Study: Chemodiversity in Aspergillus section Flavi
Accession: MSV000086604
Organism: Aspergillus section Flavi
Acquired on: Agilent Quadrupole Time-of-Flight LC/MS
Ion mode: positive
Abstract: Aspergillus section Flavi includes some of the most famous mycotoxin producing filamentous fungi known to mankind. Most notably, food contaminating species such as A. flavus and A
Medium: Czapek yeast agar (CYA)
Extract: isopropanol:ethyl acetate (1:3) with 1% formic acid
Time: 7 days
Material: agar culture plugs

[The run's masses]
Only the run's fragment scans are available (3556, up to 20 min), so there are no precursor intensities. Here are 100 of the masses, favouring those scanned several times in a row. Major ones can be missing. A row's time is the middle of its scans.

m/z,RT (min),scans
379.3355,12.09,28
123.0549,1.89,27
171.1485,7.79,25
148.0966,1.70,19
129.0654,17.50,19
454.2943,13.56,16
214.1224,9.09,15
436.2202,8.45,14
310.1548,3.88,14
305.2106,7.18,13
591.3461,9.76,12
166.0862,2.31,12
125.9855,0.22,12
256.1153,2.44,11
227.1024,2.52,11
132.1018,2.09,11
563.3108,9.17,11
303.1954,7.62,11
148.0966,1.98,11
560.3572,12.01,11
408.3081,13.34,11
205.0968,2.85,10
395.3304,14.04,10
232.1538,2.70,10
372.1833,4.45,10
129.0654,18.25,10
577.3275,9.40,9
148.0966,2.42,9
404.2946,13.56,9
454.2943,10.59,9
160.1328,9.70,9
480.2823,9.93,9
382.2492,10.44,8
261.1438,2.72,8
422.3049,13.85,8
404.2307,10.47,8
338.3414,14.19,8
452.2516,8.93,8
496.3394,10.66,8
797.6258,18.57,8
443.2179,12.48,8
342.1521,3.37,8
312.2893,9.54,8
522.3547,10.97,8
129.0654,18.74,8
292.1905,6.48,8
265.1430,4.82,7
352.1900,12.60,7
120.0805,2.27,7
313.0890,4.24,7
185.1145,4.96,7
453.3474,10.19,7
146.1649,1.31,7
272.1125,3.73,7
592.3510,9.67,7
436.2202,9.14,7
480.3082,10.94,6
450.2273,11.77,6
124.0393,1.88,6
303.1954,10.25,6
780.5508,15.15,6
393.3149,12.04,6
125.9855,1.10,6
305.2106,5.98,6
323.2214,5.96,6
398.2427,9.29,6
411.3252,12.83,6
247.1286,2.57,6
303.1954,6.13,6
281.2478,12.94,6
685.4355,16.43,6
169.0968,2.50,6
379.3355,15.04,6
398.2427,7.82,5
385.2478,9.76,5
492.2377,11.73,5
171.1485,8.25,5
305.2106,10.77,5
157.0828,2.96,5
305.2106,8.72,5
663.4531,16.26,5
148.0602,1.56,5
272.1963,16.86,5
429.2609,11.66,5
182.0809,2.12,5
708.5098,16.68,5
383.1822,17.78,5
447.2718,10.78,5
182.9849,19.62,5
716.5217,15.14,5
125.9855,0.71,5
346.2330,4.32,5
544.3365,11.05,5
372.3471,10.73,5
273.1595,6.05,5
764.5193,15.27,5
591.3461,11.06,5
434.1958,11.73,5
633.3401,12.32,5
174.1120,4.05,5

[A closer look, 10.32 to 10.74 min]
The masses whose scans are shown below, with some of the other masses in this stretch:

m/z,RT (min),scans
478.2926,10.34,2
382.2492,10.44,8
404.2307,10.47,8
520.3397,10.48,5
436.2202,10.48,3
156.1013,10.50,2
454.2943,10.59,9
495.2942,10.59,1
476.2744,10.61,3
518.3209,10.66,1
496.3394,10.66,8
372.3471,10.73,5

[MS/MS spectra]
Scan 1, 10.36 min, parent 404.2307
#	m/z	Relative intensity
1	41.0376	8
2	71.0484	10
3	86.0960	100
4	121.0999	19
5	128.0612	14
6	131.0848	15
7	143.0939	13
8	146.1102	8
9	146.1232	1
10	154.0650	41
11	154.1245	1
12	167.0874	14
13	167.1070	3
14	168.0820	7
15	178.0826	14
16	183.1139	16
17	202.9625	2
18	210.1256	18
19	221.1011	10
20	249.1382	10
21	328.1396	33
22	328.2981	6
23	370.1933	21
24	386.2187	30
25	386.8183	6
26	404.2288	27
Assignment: Precursor loses H2O to 386.2187. Low-mass fragments fit 131.0848 C10H11+, 86.0960 C5H12N+. Possible markers: 86.0960 (leucine or isoleucine immonium).

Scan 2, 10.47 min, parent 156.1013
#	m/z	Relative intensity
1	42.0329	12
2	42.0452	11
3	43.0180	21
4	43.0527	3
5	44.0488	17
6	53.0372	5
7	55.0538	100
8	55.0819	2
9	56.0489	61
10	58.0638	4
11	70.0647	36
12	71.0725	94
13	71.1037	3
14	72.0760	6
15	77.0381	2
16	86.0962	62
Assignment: Composition C8H14NO2+; not identified further.
Assigned peaks:
86.0962 = C5H12N+ loss of C3H2O2
70.0647 = C4H8N+ loss of C4H6O2
56.0489 = C3H6N+ loss of C5H8O2
55.0538 = C4H7+ loss of C4H7NO2
44.0488 = C2H6N+ loss of C6H8O2
43.0180 = C2H3O+ loss of C6H11NO
42.0329 = C2H4N+ loss of C6H10O2

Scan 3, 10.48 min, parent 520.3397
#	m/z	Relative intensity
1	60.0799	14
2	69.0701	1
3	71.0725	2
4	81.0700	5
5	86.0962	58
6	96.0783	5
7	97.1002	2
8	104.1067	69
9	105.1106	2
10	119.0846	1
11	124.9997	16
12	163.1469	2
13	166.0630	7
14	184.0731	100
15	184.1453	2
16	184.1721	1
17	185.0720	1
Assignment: lysophosphatidylcholine; LPC 18:2; C26H50NO7P; [M+H]+.
Assigned peaks:
184.0731 = C5H15NO4P+
166.0630 = C5H13NO3P+
124.9997 = C2H6O4P+
104.1067 = C5H14NO+
86.0962 = C5H12N+
81.0700 = C6H9+
60.0799 = C3H10N+

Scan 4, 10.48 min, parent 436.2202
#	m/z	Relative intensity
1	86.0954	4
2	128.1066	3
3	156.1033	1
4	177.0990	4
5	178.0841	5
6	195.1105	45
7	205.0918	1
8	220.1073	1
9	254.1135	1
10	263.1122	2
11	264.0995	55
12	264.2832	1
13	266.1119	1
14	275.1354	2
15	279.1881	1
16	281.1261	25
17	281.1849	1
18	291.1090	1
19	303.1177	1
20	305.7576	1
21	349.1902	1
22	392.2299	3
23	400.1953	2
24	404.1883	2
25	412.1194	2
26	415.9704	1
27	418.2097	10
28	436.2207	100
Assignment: Candidate ion formulas, none certain: C23H31N3NaO4+, score 0.29. Precursor loses H2O to 418.2097.

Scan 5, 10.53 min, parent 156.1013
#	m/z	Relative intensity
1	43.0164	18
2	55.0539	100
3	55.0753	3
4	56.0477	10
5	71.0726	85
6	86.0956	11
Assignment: Composition C8H14NO2+; not identified further.
Assigned peaks:
86.0956 = C5H12N+ loss of C3H2O2
55.0539 = C4H7+ loss of C4H7NO2

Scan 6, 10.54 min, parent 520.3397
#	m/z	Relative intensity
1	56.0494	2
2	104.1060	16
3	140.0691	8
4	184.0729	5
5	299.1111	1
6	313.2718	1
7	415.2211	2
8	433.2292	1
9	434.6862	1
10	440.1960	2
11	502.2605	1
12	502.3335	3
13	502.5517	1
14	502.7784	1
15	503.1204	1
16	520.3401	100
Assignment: LPC 18:2, C26H50NO7P, [M+H]+; lysophosphatidylcholine by its class-specific fragments.
Assigned peaks:
520.3401 = precursor
313.2718 = C19H37O3+
184.0729 = C5H15NO4P+
104.1060 = C5H14NO+
56.0494 = C3H6N+

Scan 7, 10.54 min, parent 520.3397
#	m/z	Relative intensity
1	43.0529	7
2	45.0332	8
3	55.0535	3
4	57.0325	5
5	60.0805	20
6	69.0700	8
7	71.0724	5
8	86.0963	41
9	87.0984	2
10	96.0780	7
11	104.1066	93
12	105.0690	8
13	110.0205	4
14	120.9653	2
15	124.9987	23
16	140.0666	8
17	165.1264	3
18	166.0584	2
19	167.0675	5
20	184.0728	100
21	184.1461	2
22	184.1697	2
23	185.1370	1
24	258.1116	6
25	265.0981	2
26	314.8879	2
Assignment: lysophosphatidylcholine; LPC 18:2; C26H50NO7P; [M+H]+.
Assigned peaks:
258.1116 = C15H16NO3+
184.0728 = C5H15NO4P+
124.9987 = C2H6O4P+
105.0690 = C8H9+
104.1066 = C5H14NO+
86.0963 = C5H12N+
69.0700 = C5H9+
60.0805 = C3H10N+
57.0325 = C3H5O+
45.0332 = C2H5O+

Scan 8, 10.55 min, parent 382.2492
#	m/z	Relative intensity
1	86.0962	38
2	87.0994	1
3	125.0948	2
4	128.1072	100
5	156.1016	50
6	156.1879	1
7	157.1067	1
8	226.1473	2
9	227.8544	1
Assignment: Candidate ion formulas, none certain: C23H32N3O2+, score 0.45. Low-mass fragments fit 156.1016 C8H14NO2+, 128.1072 C7H14NO+, 86.0962 C5H12N+. Possible markers: 86.0962 (leucine or isoleucine immonium).

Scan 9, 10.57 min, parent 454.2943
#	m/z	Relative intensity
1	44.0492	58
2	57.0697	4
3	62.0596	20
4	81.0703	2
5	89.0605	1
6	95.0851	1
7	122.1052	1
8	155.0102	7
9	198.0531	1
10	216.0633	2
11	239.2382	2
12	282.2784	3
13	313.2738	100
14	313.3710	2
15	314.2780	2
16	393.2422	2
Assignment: LPE 16:0, C21H44NO7P, [M+H]+; lysophosphatidylethanolamine by its class-specific fragments. The spectrum gives chain length, not branching or attachment site.
Assigned peaks:
313.2738 = C19H37O3+ loss of C2H8NO4P
155.0102 = C3H8O5P+
62.0596 = C2H8NO+
57.0697 = C4H9+
44.0492 = C2H6N+

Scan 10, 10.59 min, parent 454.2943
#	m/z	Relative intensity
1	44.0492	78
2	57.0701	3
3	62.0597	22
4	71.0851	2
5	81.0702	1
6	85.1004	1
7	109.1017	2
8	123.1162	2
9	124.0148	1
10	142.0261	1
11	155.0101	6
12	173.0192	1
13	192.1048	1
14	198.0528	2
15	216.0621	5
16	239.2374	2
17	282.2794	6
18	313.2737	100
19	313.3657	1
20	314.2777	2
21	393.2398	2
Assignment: Lipid: LPE 16:0 (C21H44NO7P, [M+H]+).
Assigned peaks:
313.2737 = C19H37O3+ loss of C2H8NO4P
282.2794 = C18H36NO+ loss of C3H9O6P
216.0621 = C5H15NO6P+
155.0101 = C3H8O5P+
62.0597 = C2H8NO+
44.0492 = C2H6N+

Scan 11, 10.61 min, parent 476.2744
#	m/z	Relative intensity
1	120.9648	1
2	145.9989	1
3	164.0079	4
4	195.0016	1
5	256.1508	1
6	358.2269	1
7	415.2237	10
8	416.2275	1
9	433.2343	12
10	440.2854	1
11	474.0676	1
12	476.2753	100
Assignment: Comes out with scan 9, and together they fit one molecule, C21H44NO7P, as [M+H]+ there and [M+Na]+ here. That would make the ion C21H44NNaO7P+.

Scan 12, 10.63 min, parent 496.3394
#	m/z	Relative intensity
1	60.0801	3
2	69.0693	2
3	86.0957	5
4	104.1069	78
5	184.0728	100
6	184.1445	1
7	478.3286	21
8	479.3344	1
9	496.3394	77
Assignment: Level 3: LPC 16:0 | C24H50NO7P | [M+H]+.
Assigned peaks:
496.3394 = precursor
478.3286 = C24H49NO6P+ loss of H2O
184.0728 = C5H15NO4P+
104.1069 = C5H14NO+
86.0957 = C5H12N+

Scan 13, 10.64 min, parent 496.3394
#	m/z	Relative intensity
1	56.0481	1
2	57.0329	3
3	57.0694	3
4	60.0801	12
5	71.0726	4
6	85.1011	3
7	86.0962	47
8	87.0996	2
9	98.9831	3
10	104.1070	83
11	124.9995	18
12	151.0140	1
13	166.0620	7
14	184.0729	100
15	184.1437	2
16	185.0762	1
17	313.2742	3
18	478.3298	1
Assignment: LPC 16:0, C24H50NO7P, [M+H]+; lysophosphatidylcholine by its class-specific fragments.
Assigned peaks:
184.0729 = C5H15NO4P+
166.0620 = C5H13NO3P+
124.9995 = C2H6O4P+
104.1070 = C5H14NO+
86.0962 = C5H12N+
60.0801 = C3H10N+

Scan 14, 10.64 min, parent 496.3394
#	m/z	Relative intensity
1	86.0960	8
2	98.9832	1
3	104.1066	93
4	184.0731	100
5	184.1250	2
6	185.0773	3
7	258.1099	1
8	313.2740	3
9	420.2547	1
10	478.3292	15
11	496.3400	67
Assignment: [M+H]+ of LPC 16:0, C24H50NO7P (rule-based lipid annotation). The spectrum gives chain length, not branching or attachment site.
Assigned peaks:
496.3400 = precursor
478.3292 = C24H49NO6P+ loss of H2O
184.0731 = C5H15NO4P+
104.1066 = C5H14NO+
86.0960 = C5H12N+

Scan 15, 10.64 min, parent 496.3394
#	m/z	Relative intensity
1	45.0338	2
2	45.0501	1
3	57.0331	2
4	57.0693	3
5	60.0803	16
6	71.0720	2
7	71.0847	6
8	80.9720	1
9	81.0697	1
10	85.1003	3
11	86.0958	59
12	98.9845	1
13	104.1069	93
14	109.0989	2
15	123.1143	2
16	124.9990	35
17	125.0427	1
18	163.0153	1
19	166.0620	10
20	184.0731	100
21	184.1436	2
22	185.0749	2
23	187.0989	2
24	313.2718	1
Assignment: lysophosphatidylcholine; LPC 16:0; C24H50NO7P; [M+H]+. Branching and the place of the chain on the backbone are not determined.
Assigned peaks:
184.0731 = C5H15NO4P+
166.0620 = C5H13NO3P+
124.9990 = C2H6O4P+
104.1069 = C5H14NO+
86.0958 = C5H12N+
71.0847 = C5H11+
60.0803 = C3H10N+

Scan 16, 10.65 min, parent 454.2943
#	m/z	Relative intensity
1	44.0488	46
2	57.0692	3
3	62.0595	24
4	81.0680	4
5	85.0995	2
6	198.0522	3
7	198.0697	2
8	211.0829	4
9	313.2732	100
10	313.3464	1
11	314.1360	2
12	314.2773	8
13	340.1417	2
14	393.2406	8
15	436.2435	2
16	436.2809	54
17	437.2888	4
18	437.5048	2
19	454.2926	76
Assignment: A weak lead: LPE 16:0, C21H44NO7P, [M+H]+.
Assigned peaks:
454.2926 = precursor
436.2809 = C21H43NO6P+ loss of H2O
313.2732 = C19H37O3+ loss of C2H8NO4P
62.0595 = C2H8NO+
44.0488 = C2H6N+

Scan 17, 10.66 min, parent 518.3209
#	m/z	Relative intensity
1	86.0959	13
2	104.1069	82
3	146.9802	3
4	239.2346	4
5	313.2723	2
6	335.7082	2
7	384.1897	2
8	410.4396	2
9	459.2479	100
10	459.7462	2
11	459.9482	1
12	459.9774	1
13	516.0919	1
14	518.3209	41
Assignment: Elutes with scan 12, and together they fit one molecule, C24H50NO7P, as [M+H]+ there and [M+Na]+ here. LPC 16:0, C24H50NO7P, [M+Na]+ (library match). Compound class: lysophosphatidylcholine.
Assigned peaks:
518.3209 = precursor
459.2479 = C21H41NaO7P+ loss of C3H9N
313.2723 = C19H37O3+
104.1069 = C5H14NO+
86.0959 = C5H12N+

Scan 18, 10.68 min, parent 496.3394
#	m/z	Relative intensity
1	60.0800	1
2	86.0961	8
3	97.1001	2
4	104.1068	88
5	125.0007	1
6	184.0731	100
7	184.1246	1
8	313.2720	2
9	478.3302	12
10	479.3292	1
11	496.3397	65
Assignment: Fragments are those of a lysophosphatidylcholine. Mass fits LPC 16:0, C24H50NO7P, as [M+H]+.
Assigned peaks:
496.3397 = precursor
184.0731 = C5H15NO4P+
104.1068 = C5H14NO+
86.0961 = C5H12N+

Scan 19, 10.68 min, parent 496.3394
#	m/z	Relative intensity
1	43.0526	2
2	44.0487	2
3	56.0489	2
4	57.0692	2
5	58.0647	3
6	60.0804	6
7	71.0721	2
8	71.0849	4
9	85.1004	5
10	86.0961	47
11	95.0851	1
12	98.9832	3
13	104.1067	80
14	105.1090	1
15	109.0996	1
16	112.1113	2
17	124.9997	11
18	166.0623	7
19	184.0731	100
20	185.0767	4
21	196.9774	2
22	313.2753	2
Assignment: Lipid: LPC 16:0 (C24H50NO7P, [M+H]+).
Assigned peaks:
184.0731 = C5H15NO4P+
166.0623 = C5H13NO3P+
124.9997 = C2H6O4P+
104.1067 = C5H14NO+
86.0961 = C5H12N+
85.1004 = C6H13+
71.0849 = C5H11+
60.0804 = C3H10N+

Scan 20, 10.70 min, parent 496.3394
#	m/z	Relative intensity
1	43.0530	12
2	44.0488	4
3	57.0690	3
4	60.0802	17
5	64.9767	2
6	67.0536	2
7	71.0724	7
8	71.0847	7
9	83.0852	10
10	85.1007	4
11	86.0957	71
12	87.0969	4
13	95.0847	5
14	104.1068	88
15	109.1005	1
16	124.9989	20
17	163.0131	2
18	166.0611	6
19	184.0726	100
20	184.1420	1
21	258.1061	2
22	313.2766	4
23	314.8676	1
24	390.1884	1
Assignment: Lipid: LPC 16:0 (C24H50NO7P, [M+H]+). The spectrum gives chain length, not branching or attachment site.
Assigned peaks:
184.0726 = C5H15NO4P+
124.9989 = C2H6O4P+
104.1068 = C5H14NO+
95.0847 = C7H11+
86.0957 = C5H12N+
85.1007 = C6H13+
83.0852 = C6H11+
71.0847 = C5H11+
60.0802 = C3H10N+

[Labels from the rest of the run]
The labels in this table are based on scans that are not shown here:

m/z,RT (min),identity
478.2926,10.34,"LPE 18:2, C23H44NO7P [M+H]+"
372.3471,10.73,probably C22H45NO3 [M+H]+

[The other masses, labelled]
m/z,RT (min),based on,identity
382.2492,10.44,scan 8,not assigned
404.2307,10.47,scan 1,not assigned
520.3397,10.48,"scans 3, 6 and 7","LPC 18:2, C26H50NO7P [M+H]+"
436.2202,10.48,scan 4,not assigned
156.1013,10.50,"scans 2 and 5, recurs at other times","C8H14NO2+ (perhaps background, or a peak's tail)"
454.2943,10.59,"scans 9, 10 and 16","LPE 16:0, C21H44NO7P [M+H]+"
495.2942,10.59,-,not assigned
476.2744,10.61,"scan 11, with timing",probably [M+Na]+ of the molecule that gives 454.2943 (LPE 16:0)
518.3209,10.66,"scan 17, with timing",probably [M+Na]+ of the molecule that gives 496.3394 (LPC 16:0)
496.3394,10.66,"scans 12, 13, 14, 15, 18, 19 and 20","LPC 16:0, C24H50NO7P [M+H]+"

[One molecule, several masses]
- At 10.59 min, 2 masses probably come from one molecule, LPE 16:0 (C21H44NO7P): 454.2943 [M+H]+ and 476.2744 [M+Na]+.
- At 10.66 min, 2 masses probably come from one molecule, LPC 16:0 (C24H50NO7P): 496.3394 [M+H]+ and 518.3209 [M+Na]+.